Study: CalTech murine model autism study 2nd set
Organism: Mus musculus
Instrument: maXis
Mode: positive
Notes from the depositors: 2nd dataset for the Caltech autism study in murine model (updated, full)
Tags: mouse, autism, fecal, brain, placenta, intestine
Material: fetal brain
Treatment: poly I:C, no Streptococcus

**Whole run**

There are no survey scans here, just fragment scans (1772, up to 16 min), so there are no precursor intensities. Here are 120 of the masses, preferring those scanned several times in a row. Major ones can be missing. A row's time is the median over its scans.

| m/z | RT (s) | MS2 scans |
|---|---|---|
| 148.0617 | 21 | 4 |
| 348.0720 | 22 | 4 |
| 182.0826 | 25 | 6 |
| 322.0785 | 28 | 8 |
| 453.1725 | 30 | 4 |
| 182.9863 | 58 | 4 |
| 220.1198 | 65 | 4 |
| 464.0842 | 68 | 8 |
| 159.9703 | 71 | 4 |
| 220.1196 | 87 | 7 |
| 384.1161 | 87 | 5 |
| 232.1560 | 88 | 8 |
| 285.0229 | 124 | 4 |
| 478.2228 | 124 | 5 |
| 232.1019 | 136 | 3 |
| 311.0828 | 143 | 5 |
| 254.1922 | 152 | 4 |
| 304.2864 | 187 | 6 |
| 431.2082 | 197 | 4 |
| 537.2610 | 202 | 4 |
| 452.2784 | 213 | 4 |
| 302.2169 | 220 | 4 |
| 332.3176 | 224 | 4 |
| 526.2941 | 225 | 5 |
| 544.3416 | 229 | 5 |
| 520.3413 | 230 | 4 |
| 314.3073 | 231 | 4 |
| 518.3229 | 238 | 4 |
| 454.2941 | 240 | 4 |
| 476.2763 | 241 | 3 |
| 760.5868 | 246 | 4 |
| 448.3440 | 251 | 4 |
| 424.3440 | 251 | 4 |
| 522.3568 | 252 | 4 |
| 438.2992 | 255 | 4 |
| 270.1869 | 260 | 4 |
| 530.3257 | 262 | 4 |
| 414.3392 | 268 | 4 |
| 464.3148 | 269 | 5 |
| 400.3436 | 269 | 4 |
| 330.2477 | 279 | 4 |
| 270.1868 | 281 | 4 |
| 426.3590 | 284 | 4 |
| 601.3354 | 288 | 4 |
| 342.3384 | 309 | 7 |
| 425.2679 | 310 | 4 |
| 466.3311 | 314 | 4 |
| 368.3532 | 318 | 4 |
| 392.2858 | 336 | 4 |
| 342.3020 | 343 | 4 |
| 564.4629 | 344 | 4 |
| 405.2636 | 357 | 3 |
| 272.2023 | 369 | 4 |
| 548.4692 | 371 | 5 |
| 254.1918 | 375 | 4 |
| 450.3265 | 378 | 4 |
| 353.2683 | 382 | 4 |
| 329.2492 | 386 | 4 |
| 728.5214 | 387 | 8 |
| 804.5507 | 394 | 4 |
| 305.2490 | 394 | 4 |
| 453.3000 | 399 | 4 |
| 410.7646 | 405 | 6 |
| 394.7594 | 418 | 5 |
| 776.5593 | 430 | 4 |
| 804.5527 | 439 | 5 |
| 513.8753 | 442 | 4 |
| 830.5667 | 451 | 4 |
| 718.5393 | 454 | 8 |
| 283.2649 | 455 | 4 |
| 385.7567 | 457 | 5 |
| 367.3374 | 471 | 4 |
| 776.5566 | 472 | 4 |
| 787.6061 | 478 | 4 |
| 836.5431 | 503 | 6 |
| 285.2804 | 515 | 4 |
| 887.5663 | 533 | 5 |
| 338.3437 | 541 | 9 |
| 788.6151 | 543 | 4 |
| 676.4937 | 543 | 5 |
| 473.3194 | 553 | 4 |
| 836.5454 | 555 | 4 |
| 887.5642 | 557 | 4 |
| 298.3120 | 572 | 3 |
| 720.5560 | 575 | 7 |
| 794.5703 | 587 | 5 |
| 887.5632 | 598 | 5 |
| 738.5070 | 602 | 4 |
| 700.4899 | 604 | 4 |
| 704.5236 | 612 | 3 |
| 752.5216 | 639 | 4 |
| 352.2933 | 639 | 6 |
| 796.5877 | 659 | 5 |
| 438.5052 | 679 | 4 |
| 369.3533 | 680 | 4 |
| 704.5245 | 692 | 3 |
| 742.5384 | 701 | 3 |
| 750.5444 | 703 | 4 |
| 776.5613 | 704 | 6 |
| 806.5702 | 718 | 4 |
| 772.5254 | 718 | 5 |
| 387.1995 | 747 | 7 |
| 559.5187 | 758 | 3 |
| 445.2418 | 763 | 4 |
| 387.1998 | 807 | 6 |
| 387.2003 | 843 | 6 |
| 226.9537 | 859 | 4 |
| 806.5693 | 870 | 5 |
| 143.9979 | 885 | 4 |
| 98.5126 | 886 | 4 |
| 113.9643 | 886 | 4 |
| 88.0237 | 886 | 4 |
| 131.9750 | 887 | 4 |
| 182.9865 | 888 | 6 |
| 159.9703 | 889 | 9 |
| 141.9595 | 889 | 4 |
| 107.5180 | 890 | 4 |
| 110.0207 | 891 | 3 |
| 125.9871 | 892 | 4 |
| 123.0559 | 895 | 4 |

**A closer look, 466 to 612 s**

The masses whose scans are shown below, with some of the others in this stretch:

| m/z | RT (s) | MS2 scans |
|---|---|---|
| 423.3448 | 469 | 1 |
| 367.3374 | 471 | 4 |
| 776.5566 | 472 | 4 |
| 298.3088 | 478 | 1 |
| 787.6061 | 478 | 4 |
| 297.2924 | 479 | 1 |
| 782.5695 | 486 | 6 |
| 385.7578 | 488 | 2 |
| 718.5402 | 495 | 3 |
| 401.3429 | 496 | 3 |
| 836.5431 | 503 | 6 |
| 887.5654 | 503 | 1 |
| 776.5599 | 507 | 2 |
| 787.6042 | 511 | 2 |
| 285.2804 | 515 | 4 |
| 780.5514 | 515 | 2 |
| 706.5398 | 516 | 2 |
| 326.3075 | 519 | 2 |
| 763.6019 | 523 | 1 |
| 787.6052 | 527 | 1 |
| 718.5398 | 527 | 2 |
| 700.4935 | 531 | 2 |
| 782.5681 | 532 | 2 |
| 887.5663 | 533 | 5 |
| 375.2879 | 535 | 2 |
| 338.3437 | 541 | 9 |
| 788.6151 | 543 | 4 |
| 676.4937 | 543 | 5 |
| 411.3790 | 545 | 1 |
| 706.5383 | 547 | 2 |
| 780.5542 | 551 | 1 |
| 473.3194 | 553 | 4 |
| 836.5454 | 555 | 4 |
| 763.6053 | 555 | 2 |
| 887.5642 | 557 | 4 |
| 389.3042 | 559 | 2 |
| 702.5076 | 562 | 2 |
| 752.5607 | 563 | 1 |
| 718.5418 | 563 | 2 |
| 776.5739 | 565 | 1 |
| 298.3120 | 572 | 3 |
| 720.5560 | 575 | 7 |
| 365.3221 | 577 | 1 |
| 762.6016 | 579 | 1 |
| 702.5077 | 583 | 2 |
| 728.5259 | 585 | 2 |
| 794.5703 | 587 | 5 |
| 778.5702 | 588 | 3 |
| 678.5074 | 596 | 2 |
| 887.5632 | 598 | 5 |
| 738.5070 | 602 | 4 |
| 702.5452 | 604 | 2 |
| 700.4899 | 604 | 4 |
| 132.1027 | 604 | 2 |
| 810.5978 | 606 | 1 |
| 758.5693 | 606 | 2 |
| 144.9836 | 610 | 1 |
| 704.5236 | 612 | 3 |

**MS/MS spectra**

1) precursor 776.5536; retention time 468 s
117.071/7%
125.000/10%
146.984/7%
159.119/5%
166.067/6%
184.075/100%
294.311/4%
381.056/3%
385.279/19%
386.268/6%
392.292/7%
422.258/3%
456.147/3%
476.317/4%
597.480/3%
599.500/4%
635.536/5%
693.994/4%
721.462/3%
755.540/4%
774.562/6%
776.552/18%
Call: Ion formula probably C45H79NO7P+. (p = 0.85). Likely class: Glycerophospholipids. This scan alone may not settle the call.
Peaks:
- 117.071 = C9H9+
- 125.000 = C2H6O4P+
- 146.984 = C4H4O4P+
- 159.119 = C12H15+
- 166.067 = C12H8N+
- 184.075 = C5H15NO4P+
- 392.292 = C20H43NO4P+
- 476.317 = C24H47NO6P+

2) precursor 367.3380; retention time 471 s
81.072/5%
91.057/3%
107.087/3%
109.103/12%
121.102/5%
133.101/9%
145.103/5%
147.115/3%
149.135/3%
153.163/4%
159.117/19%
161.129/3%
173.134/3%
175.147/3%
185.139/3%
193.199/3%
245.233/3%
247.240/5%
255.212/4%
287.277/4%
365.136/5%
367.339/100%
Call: The ion is C27H43+. (p = 0.92).
Peaks:
- 81.072 = C6H9+
- 91.057 = C7H7+
- 107.087 = C8H11+
- 109.103 = C8H13+
- 121.102 = C9H13+
- 133.101 = C10H13+
- 145.103 = C11H13+
- 149.135 = C11H17+
- 159.117 = C12H15+
- 173.134 = C13H17+ (loss of C14H26)
- 255.212 = C19H27+ (loss of C8H16)
- 287.277 = C21H35+ (loss of C6H8)
- 367.339 = precursor
Structure candidates, most likely first:
- CC(C)=CCCC(C)C1CCC2C3CC=C4C=CCCC4(C)C3CCC12C as [M+H]+ 0.07
- 22R-hydroxycholesterol (LMST01010086), CC(C)CCC(O)C(C)C1CCC2C3CC=C4CC(O)CCC4(C)C3CCC12C as [M+H-2H2O]+ 0.05
- cholest-5-ene-3beta,24-diol, CC(C)C(O)CCC(C)C1CCC2C3CC=C4CC(O)CCC4(C)C3CCC12C as [M+H-2H2O]+ 0.04
- 20S-Hydroxycholesterol, CC(C)CCCC(C)(O)C1CCC2C3CC=C4CC(O)CCC4(C)C3CCC21C as [M+H-2H2O]+ 0.03
- not listed 0.81

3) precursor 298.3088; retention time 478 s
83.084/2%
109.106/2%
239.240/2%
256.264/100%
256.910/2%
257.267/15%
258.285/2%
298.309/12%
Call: C19H40NO+; most likely C19H39NO as [M+H]+. No structure assigned. This scan alone may not settle the call. (p = 0.81).
Peaks:
- 256.264 = C16H34NO+ (loss of C3H6)
Structure candidates for C19H39NO [M+H]+, most likely first:
- Hexadecanoic acid propylamide, CCCCCCCCCCCCCCCC(=O)NCCC 0.12
- Palmitoylisopropylamide, CCCCCCCCCCCCCCCC(=O)NC(C)C 0.07
- not listed 0.81

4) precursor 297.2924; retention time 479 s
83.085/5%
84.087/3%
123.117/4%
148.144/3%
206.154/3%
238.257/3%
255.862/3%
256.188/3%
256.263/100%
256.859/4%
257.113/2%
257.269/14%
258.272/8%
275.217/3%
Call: Ion formula probably C18H37N2O+. (p = 0.71).
Peaks:
- 83.085 = C6H11+
- 256.263 = C16H34NO+ (loss of C2H3N)

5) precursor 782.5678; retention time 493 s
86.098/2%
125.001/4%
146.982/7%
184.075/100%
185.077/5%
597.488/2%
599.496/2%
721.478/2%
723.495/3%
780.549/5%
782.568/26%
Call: Ion formula probably C44H81NO8P+. (p = 0.70). Likely class: Glycerophospholipids.
Peaks:
- 125.001 = C2H6O4P+
- 782.568 = precursor

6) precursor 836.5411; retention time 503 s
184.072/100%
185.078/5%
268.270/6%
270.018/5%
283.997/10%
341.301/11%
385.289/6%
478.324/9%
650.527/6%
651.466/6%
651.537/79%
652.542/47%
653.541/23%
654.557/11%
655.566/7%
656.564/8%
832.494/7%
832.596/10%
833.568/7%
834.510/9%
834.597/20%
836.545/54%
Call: C46H79NO10P+; most likely C46H78NO10P as [M+H]+. No structure assigned.

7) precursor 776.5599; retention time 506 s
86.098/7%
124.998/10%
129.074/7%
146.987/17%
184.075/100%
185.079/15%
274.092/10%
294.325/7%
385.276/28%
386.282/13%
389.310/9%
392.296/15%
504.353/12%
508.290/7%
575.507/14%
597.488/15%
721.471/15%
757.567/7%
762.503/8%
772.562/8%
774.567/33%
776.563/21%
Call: C45H79NO7P+; most likely C45H80NO8P as [M+H-H2O]+. No structure assigned. (p = 0.75). Likely class: Glycerophospholipids.
Peaks:
- 86.098 = C5H12N+
- 146.987 = C4H4O4P+
- 389.310 = C25H41O3+
- 504.353 = C26H51NO6P+
- 508.290 = C27H43NO6P+
- 575.507 = C37H67O4+
- 776.563 = precursor

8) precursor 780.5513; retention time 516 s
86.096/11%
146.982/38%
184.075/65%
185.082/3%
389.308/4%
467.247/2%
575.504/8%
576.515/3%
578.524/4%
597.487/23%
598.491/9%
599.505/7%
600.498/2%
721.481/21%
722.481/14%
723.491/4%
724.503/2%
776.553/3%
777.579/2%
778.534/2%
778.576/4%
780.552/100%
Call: Ion formula probably C42H80NNaO8P+. (p = 0.62). Likely class: Glycerophospholipids.
Peaks:
- 86.096 = C5H12N+
- 146.982 = C2H5NaO4P+
- 185.082 = C9H13O4+
- 721.481 = C39H71NaO8P+ (loss of C3H9N)
- 722.481 = C38H70NNaO8P+ (loss of C4H10)
- 723.491 = C39H73NaO8P+ (loss of C3H7N)
- 780.552 = precursor

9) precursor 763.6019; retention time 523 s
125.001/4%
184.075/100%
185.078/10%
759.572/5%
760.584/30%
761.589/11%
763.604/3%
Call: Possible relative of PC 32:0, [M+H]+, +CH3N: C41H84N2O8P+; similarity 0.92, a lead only.

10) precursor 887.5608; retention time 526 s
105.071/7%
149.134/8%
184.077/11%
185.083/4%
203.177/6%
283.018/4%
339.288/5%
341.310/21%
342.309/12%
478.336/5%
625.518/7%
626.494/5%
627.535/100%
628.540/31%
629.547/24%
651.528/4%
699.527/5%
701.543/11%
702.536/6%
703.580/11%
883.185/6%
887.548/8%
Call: Likely the lipid PI 38:4 (C47H83O13P, [M+H]+). (p = 0.75).
Peaks:
- 105.071 = C8H9+
- 149.134 = C11H17+
- 283.018 = C15H8O4P+
- 339.288 = C21H39O3+
- 341.310 = C21H41O3+
- 651.528 = C39H71O7+

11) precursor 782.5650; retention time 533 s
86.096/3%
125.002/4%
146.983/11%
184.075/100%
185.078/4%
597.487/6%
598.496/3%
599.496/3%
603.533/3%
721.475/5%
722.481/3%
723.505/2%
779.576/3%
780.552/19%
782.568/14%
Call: Ion formula probably C44H81NO8P+. (p = 0.70) Likely class: Glycerophospholipids.

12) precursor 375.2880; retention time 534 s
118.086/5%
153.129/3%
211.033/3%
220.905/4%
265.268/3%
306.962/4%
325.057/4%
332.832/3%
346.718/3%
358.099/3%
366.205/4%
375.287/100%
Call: Ion formula probably C22H40NaO3+. Another ion of the same compound would help confirm this.

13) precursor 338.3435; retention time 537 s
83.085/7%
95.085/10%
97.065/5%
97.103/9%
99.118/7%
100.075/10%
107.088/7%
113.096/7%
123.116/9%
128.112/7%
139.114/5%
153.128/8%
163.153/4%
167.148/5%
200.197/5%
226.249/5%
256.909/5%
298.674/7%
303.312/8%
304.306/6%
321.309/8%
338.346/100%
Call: The ion is C22H44NO+. This scan alone may not settle the call.

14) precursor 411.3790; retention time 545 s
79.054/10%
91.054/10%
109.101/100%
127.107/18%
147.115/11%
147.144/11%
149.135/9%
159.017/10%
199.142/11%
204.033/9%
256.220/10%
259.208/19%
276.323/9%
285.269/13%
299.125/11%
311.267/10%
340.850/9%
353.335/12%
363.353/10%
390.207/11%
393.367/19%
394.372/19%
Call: Precursor loses H2O to 393.367. Low-mass fragments fit 149.135 C11H17+. Ranked ion formulas (unconfirmed): C28H47N2+, score 0.24.

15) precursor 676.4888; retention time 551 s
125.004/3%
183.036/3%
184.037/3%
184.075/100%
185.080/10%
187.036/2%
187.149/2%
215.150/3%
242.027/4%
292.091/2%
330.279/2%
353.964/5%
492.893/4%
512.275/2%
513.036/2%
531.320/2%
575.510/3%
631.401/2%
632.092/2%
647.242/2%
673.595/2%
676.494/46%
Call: Ion formula probably C36H71NO8P+. (p = 0.75) Likely class: Glycerophospholipids.

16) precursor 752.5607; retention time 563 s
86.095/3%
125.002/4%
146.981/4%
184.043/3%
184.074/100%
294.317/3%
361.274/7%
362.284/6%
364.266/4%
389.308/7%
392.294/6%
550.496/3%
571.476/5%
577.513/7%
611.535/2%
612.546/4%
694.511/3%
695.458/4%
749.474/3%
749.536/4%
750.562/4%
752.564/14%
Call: The ion is C43H79NO7P+. (p = 0.93). Likely class: Glycerophospholipids. This scan alone may not settle the call.
Peaks:
- 184.074 = C5H15NO4P+
- 361.274 = C23H37O3+
- 389.308 = C25H41O3+
- 571.476 = C37H63O4+ (loss of C6H16NO3P)
- 612.546 = C37H75NO3P+ (loss of C6H4O4)

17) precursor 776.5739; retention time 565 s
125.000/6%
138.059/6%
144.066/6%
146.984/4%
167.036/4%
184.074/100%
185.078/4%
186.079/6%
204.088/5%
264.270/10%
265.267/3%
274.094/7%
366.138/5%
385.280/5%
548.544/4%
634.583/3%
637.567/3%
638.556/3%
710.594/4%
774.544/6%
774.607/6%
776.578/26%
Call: Tentatively the lipid PC 34:1;O (C42H82NO9P, [M+H]+). This scan alone may not settle the call. (p = 0.58).
Peaks:
- 125.000 = C2H6O4P+
- 144.066 = C6H10NO3+
- 146.984 = C4H4O4P+
- 167.036 = C8H7O4+
- 184.074 = C5H15NO4P+
- 204.088 = C8H14NO5+
- 264.270 = C18H34N+
- 776.578 = precursor

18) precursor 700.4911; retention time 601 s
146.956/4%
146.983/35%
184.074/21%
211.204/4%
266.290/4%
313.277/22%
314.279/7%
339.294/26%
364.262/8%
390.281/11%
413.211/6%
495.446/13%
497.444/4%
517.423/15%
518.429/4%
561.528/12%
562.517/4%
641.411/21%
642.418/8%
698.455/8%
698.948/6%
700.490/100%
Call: Likely the lipid PC 28:0 (C36H72NO8P, [M+Na]+). This scan alone may not settle the call. (p = 0.84).
Peaks:
- 146.983 = C2H5NaO4P+
- 313.277 = C19H37O3+
- 339.294 = C21H39O3+
- 390.281 = C20H41NO4P+
- 413.211 = C19H35NaO6P+
- 561.528 = C35H70NaO3+ (loss of CH2NO5P)
- 642.418 = C32H62NNaO8P+ (loss of C4H10)
- 700.490 = precursor

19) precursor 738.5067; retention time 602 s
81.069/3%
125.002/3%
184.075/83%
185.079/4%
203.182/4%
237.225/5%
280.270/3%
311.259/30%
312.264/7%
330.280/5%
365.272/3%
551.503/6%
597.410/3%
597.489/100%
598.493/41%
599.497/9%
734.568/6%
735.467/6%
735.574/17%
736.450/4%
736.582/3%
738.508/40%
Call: The ion is C41H73NO8P+. (p = 1.00). Likely class: Glycerophospholipids.
Peaks:
- 237.225 = C16H29O+
- 311.259 = C19H35O3+
- 330.280 = C22H36NO+
- 738.508 = precursor

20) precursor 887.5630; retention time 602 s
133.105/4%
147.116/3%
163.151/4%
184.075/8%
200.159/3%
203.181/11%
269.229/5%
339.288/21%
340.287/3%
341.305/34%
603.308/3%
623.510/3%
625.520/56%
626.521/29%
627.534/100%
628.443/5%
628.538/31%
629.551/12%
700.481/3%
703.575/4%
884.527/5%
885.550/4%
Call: Tentatively the lipid PI 38:4 (C47H83O13P, [M+H]+). (p = 0.51).
Peaks:
- 203.181 = C15H23+
- 269.229 = C20H29+
- 339.288 = C21H39O3+
- 341.305 = C21H41O3+

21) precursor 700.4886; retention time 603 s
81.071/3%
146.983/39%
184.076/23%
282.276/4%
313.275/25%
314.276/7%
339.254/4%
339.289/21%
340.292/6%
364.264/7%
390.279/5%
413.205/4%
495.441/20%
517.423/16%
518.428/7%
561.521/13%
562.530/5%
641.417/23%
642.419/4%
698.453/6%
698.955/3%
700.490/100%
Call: C36H72NNaO8P+; most likely C36H72NO8P as [M+Na]+. No structure assigned. (p = 0.88). Likely class: Glycerophospholipids.
Peaks:
- 81.071 = C6H9+
- 313.275 = C19H37O3+
- 641.417 = C33H63NaO8P+ (loss of C3H9N)
- 700.490 = precursor

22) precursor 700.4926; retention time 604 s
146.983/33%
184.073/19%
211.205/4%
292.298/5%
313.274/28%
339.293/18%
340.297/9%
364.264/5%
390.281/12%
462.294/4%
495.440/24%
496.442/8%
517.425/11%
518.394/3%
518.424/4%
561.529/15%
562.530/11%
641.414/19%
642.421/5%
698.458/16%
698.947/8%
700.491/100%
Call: Likely the lipid PC 28:0 (C36H72NO8P, [M+Na]+). This scan alone may not settle the call. (p = 0.81).
Peaks:
- 146.983 = C2H5NaO4P+
- 211.205 = C14H27O+
- 292.298 = C18H39NNa+
- 313.274 = C19H37O3+
- 339.293 = C21H39O3+
- 462.294 = C21H46NNaO6P+
- 518.424 = C30H57NNaO4+ (loss of C6H15O4P)
- 561.529 = C35H70NaO3+ (loss of CH2NO5P)
- 641.414 = C33H63NaO8P+ (loss of C3H9N)
- 642.421 = C32H62NNaO8P+ (loss of C4H10)
- 700.491 = precursor

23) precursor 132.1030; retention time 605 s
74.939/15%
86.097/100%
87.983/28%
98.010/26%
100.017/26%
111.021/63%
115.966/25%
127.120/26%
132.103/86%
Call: C6H14NO2+; most likely C6H13NO2 as [M+H]+. No structure assigned. Some main peaks are unassigned, so the spectrum may be mixed.

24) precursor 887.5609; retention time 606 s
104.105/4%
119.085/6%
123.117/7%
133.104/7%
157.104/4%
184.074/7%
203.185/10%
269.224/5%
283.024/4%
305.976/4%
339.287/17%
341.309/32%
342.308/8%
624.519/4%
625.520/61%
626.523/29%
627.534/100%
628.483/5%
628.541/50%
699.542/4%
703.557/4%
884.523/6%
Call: Tentatively the lipid PI 38:4 (C47H83O13P, [M+H]+). (p = 0.51).
Peaks:
- 119.085 = C9H11+
- 123.117 = C9H15+
- 133.104 = C10H13+
- 339.287 = C21H39O3+
- 341.309 = C21H41O3+
- 703.557 = C43H75O7+ (loss of C4H9O6P)

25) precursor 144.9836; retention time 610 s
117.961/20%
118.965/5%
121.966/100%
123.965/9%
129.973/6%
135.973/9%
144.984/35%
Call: Likely inorganic or metal-containing ion. This scan alone may not settle the call. (p = 0.75)

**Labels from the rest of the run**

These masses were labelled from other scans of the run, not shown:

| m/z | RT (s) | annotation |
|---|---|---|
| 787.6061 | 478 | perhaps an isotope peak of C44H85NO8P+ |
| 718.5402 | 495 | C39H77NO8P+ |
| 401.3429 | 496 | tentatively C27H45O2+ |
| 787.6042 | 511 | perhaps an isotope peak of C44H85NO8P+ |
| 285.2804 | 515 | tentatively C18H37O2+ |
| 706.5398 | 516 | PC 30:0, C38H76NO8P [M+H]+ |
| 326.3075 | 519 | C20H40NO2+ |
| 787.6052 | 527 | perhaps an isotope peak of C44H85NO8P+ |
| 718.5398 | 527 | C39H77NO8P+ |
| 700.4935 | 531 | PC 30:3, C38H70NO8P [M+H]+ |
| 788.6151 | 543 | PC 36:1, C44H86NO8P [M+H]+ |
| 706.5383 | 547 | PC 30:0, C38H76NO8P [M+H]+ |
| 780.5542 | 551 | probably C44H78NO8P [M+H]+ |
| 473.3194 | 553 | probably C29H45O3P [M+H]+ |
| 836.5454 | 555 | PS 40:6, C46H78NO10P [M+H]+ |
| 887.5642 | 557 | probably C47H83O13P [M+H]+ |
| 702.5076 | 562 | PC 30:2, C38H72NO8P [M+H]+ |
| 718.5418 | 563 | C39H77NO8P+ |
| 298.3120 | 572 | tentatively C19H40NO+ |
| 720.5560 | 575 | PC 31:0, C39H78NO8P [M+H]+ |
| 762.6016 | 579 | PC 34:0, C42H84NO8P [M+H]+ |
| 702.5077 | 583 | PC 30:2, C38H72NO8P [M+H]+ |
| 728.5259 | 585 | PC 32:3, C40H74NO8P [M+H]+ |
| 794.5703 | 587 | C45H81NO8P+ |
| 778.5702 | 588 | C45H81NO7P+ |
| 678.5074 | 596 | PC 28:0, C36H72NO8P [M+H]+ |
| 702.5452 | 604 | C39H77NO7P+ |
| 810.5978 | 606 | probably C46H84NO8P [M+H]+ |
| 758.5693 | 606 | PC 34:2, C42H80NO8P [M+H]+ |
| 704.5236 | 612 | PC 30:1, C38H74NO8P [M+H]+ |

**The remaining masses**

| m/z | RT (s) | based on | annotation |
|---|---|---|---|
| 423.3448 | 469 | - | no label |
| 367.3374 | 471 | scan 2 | C27H43+ |
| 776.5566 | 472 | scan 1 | tentatively C45H79NO7P+ |
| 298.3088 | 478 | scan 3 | probably C19H39NO [M+H]+ |
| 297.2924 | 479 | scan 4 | tentatively C18H37N2O+ |
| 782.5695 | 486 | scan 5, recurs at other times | tentatively C44H81NO8P+ (perhaps background, or a peak's tail) |
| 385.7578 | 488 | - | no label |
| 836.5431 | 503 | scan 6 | probably C46H78NO10P [M+H]+ |
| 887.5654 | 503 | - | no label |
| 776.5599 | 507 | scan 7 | probably C45H80NO8P [M+H-H2O]+ |
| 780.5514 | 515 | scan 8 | tentatively C42H80NNaO8P+ |
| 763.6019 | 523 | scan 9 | no label |
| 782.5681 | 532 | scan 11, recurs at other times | tentatively C44H81NO8P+ (perhaps background, or a peak's tail) |
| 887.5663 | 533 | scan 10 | likely PI 38:4, C47H83O13P [M+H]+ |
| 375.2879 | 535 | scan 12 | tentatively C22H40NaO3+ |
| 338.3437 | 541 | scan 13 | probably C22H44NO+ |
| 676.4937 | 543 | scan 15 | tentatively C36H71NO8P+ |
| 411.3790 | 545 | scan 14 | no label |
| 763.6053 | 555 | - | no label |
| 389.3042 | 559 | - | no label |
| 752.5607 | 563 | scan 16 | probably C43H79NO7P+ |
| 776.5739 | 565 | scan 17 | tentatively PC 34:1;O, C42H82NO9P [M+H]+ |
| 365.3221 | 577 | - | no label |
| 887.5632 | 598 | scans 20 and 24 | tentatively PI 38:4, C47H83O13P [M+H]+ |
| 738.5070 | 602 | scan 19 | C41H73NO8P+ |
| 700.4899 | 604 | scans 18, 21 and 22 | likely PC 28:0, C36H72NO8P [M+Na]+ |
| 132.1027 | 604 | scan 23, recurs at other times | probably C6H13NO2 [M+H]+ (the spectrum may be mixed) (perhaps background, or a peak's tail) |
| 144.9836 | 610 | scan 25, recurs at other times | probably an inorganic or metal-containing ion (perhaps background, or a peak's tail) |